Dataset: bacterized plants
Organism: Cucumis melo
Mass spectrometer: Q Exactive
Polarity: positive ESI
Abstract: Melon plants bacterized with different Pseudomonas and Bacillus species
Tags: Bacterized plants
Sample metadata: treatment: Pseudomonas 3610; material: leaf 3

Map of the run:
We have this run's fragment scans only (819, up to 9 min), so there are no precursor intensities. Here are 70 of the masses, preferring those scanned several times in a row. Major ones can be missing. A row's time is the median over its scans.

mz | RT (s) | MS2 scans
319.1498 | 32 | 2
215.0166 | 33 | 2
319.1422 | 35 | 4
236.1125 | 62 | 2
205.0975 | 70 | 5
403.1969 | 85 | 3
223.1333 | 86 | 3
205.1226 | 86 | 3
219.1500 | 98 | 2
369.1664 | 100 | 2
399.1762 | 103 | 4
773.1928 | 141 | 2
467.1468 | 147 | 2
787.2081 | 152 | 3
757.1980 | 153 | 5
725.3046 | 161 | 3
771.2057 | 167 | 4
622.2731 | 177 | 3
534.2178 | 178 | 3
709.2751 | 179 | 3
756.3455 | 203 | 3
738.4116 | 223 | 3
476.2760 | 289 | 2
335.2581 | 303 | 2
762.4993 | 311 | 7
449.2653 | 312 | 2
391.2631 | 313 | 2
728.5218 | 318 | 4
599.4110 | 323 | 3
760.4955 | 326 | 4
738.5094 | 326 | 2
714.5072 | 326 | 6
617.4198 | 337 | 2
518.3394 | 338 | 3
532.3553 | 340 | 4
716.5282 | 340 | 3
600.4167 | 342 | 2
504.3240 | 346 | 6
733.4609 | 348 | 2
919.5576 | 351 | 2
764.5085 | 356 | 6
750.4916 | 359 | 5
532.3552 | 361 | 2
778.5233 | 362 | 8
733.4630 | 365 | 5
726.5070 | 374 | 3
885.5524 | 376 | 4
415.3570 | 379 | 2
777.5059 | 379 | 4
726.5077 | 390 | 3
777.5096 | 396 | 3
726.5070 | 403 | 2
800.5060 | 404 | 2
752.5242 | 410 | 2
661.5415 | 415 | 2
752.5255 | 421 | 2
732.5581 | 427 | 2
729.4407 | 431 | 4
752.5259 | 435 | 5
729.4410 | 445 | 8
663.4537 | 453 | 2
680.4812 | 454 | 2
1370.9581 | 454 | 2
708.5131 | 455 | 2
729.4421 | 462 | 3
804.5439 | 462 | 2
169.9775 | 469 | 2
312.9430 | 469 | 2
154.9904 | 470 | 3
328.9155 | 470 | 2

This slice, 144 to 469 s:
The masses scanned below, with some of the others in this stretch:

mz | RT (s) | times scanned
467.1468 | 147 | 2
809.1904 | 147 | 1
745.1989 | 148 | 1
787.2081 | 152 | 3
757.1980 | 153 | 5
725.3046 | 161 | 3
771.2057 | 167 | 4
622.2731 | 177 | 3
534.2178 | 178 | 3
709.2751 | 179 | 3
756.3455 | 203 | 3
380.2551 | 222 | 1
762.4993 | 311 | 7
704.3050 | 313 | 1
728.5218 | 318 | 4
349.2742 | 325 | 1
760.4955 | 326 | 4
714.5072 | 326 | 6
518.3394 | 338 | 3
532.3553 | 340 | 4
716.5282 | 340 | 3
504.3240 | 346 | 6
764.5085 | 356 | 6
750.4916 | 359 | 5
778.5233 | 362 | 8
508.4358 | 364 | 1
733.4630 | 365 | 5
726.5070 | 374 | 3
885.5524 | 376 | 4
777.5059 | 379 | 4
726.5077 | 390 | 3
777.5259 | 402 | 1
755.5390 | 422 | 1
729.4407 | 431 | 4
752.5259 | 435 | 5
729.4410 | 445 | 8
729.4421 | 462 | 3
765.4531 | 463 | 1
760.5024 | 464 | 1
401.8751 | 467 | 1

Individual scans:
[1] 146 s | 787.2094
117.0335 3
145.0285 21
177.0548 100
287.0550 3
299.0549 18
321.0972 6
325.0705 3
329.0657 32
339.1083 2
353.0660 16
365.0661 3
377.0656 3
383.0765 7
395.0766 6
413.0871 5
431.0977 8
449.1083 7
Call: [M+H]+ of C37H38O19: COc1cc(C=CC(=O)OCC2OC(OC3C(c4c(O)cc5oc(-c6ccc(O)c(O)c6)cc(=O)c5c4O)OC(CO)C(O)C3O)C(O)C(O)C2O)ccc1O, or an isomer much like it. (p = 0.99).
Peak assignments:
- 145.0285 C9H5O2+
- 177.0548 C10H9O3+
- 299.0549 C16H11O6+
- 321.0972 C16H17O7+
- 329.0657 C17H13O7+
- 353.0660 C19H13O7+
- 383.0765 C20H15O8+
- 395.0766 C21H15O8+
- 413.0871 C21H17O9+
- 431.0977 C21H19O10+
- 449.1083 C21H21O11+
Candidates for C37H38O19 [M+H]+, with the chance of each:
- 19% COc1cc(C=CC(=O)OCC2OC(OC3C(c4c(O)cc5oc(-c6ccc(O)c(O)c6)cc(=O)c5c4O)OC(CO)C(O)C3O)C(O)C(O)C2O)ccc1O
- 8% 7-O-(6-feruoylglucosyl)isoorientin, COc1cc(C=CC(=O)OCC2OC(Oc3cc4oc(-c5ccc(O)c(O)c5)cc(=O)c4c(O)c3C3OC(CO)C(O)C(O)C3O)C(O)C(O)C2O)ccc1O
- 73% not listed

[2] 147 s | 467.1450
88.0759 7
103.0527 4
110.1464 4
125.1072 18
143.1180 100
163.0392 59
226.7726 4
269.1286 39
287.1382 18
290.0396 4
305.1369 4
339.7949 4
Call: Candidate ion formulas, none certain: C24H23N2O8+ 0.59. If C24H23N2O8+: assigned product ions: 287.1382 C16H19N2O3+, 269.1286 C16H17N2O2+, 163.0392 C9H7O3+, 125.1072 C7H13N2+, 88.0759 C4H10NO+.

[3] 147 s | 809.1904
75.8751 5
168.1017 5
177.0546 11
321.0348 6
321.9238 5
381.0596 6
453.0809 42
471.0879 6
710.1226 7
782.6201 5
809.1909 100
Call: Elutes with scan 1, and together they fit one molecule, C37H38O19, as [M+H]+ there and [M+Na]+ here. [M+Na]+ of C37H38O19: COc1cc(C=CC(=O)OCC2OC(OC3C(c4c(O)cc5oc(-c6ccc(O)c(O)c6)cc(=O)c5c4O)OC(CO)C(O)C3O)C(O)C(O)C2O)ccc1O, or an isomer much like it. (p = 0.91). Class: Flavonoids.
Peak assignments:
- 177.0546 C10H9O3+
- 809.1909 C37H38NaO19+ (precursor)
Candidates for C37H38O19 [M+Na]+, with the chance of each:
- 22% COc1cc(C=CC(=O)OCC2OC(OC3C(c4c(O)cc5oc(-c6ccc(O)c(O)c6)cc(=O)c5c4O)OC(CO)C(O)C3O)C(O)C(O)C2O)ccc1O
- 78% not listed

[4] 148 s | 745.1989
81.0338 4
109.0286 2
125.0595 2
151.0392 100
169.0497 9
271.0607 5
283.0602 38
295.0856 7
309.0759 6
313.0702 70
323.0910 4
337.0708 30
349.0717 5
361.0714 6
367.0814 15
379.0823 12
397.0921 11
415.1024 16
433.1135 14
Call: Likely formula C35H36O18 ([M+H]+, ion C35H37O18+). (p = 0.99). Class: Flavonoids.
Peak assignments:
- 151.0392 C8H7O3+
- 169.0497 C8H9O4+
- 271.0607 C15H11O5+
- 283.0602 C16H11O5+
- 309.0759 C18H13O5+
- 313.0702 C17H13O6+
- 323.0910 C19H15O5+
- 337.0708 C19H13O6+
- 349.0717 C20H13O6+
- 361.0714 C21H13O6+
- 367.0814 C20H15O7+
- 379.0823 C21H15O7+
- 397.0921 C21H17O8+
- 415.1024 C21H19O9+
- 433.1135 C21H21O10+
Candidates for C35H36O18 [M+H]+, with the chance of each:
- 10% COc1cc(C(=O)OCC2OC(OC3C(c4c(O)cc5oc(-c6ccc(O)cc6)cc(=O)c5c4O)OC(CO)C(O)C3O)C(O)C(O)C2O)ccc1O (in silico)
- 90% not listed

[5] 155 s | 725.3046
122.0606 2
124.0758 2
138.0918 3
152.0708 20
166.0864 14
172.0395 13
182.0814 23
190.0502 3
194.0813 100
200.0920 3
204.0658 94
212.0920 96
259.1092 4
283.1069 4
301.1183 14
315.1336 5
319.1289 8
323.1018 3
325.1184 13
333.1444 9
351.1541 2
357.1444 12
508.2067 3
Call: Small ions: 152.0708 C8H10NO2+. Candidate ion formulas, none certain: C39H46N2NaO10+ 0.09.

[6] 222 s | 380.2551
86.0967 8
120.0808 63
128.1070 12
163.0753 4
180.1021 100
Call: Candidate ion formulas, none certain: C20H34N3O4+ 0.87. Top candidate: [M+H]+ of C20H33N3O4. If C20H34N3O4+: assigned product ions: 180.1021 C10H14NO2+, 128.1070 C7H14NO+, 120.0808 C8H10N+, 86.0967 C5H12N+.

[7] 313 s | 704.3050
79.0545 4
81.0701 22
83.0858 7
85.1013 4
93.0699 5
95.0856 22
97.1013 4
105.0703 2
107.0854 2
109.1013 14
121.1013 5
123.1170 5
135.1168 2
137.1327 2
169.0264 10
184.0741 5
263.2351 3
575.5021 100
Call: Small ions: 123.1170 C9H15+, 109.1013 C8H13+, 95.0856 C7H11+, 93.0699 C7H9+, 83.0858 C6H11+, 81.0701 C6H9+.

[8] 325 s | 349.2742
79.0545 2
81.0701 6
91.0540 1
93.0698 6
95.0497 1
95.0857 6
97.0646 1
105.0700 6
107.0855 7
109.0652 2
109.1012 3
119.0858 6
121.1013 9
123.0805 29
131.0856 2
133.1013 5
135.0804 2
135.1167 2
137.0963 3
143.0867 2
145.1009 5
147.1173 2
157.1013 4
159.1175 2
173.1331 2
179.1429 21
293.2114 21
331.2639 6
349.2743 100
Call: Ion formula C22H37O3+; adduct and structure open. This scan alone may not settle the call. (p = 0.97).
Peak assignments:
- 79.0545 C6H7+
- 81.0701 C6H9+
- 91.0540 C7H7+
- 93.0698 C7H9+
- 95.0857 C7H11+
- 105.0700 C8H9+
- 107.0855 C8H11+
- 109.0652 C7H9O+
- 109.1012 C8H13+
- 119.0858 C9H11+
- 121.1013 C9H13+
- 123.0805 C8H11O+
- 131.0856 C10H11+
- 133.1013 C10H13+
- 135.0804 C9H11O+
- 135.1167 C10H15+
- 137.0963 C9H13O+
- 145.1009 C11H13+
- 147.1173 C11H15+
- 157.1013 C12H13+
- 159.1175 C12H15+
- 173.1331 C13H17+
- 179.1429 C12H19O+
- 293.2114 C18H29O3+
- 331.2639 C22H35O2+
- 349.2743 C22H37O3+ (precursor)

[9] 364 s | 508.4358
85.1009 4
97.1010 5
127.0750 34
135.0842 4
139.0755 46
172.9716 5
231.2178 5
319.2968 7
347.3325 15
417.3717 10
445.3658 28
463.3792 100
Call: Best ion formula, uncertain: C31H58NO4+. (p = 0.83).
Peak assignments:
- 85.1009 C6H13+
- 97.1010 C7H13+
- 127.0750 C7H11O2+
- 139.0755 C8H11O2+
- 347.3325 C24H43O+
- 417.3717 C28H49O2+
- 463.3792 C29H51O4+

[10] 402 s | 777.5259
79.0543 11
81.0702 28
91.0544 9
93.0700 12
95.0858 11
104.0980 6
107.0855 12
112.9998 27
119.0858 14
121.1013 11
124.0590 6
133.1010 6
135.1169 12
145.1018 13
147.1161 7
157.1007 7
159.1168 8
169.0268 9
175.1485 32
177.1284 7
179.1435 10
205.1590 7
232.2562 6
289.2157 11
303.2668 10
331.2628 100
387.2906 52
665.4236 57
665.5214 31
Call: Small ions: 159.1168 C12H15+, 157.1007 C12H13+, 145.1018 C11H13+, 135.1169 C10H15+, 133.1010 C10H13+, 121.1013 C9H13+, 119.0858 C9H11+, 107.0855 C8H11+, 95.0858 C7H11+, 93.0700 C7H9+, 91.0544 C7H7+, 81.0702 C6H9+, 79.0543 C6H7+.

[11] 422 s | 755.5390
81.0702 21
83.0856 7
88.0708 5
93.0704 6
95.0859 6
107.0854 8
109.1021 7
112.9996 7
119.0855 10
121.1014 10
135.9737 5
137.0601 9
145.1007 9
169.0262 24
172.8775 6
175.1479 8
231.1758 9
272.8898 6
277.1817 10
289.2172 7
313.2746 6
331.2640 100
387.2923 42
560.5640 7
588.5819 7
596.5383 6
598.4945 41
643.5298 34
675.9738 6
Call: Small ions: 145.1007 C11H13+, 137.0601 C8H9O2+, 121.1014 C9H13+, 119.0855 C9H11+, 107.0854 C8H11+, 95.0859 C7H11+, 93.0704 C7H9+, 83.0856 C6H11+, 81.0702 C6H9+.

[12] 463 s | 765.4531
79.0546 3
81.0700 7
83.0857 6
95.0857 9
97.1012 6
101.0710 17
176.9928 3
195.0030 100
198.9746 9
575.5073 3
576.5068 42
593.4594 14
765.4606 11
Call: Small ions: 101.0710 C4H9N2O+, 97.1012 C7H13+, 95.0857 C7H11+, 83.0857 C6H11+, 81.0700 C6H9+.

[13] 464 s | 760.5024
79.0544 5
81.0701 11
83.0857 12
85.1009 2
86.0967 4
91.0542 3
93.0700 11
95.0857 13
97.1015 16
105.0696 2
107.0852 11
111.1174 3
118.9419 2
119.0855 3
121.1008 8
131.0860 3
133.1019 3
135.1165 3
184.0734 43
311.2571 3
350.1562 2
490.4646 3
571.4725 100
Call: Small ions: 121.1008 C9H13+, 107.0852 C8H11+, 97.1015 C7H13+, 95.0857 C7H11+, 93.0700 C7H9+, 83.0857 C6H11+, 81.0701 C6H9+.

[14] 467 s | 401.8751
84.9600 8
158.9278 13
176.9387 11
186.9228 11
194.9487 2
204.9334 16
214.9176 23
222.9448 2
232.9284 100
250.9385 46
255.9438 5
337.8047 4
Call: Likely inorganic or metal-containing ion. (p = 0.80)

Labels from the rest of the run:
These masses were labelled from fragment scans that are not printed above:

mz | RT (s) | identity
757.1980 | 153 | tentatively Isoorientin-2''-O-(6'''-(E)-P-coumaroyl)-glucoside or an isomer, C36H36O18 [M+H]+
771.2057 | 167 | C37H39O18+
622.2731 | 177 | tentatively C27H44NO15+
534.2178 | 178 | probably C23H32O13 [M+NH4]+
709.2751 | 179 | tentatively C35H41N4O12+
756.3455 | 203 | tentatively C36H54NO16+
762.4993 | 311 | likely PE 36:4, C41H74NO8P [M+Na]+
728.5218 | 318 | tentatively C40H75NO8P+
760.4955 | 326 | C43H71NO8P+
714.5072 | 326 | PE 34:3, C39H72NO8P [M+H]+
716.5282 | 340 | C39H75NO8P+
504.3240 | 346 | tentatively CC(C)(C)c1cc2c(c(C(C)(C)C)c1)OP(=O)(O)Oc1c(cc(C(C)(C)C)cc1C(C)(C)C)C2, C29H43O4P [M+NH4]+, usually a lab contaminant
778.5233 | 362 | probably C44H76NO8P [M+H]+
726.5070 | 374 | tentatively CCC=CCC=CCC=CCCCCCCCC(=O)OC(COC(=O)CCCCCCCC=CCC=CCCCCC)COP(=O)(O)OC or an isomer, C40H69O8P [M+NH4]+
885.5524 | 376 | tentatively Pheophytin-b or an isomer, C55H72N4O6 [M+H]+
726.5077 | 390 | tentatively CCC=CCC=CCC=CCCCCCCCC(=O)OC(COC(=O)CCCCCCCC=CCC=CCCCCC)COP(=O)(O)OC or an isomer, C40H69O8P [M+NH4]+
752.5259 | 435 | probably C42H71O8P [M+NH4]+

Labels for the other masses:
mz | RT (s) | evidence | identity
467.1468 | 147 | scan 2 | unlabelled
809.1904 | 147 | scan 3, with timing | probably [M+Na]+ of the molecule that gives 787.2081 (C37H38O19)
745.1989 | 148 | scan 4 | probably C35H36O18 [M+H]+
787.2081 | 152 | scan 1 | COc1cc(C=CC(=O)OCC2OC(OC3C(c4c(O)cc5oc(-c6ccc(O)c(O)c6)cc(=O)c5c4O)OC(CO)C(O)C3O)C(O)C(O)C2O)ccc1O or an isomer, C37H38O19 [M+H]+
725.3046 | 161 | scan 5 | unlabelled
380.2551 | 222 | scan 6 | unlabelled
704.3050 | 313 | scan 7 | unlabelled
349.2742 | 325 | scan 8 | probably C22H37O3+
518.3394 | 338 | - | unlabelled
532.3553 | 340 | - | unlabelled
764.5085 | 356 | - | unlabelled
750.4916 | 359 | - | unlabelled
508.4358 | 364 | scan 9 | tentatively C31H58NO4+
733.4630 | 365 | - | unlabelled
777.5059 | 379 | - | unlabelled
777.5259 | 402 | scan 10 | unlabelled
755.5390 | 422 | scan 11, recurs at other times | unlabelled (perhaps background, or a peak's tail)
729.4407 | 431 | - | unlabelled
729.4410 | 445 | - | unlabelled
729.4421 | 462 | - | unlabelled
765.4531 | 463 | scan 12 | unlabelled
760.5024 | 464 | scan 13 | unlabelled
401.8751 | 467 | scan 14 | probably an inorganic or metal-containing ion

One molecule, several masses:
- At 152 s, 2 masses probably come from one molecule, COc1cc(C=CC(=O)OCC2OC(OC3C(c4c(O)cc5oc(-c6ccc(O)c(O)c6)cc(=O)c5c4O)OC(CO)C(O)C3O)C(O)C(O)C2O)ccc1O or an isomer (C37H38O19): 787.2081 [M+H]+ and 809.1904 [M+Na]+.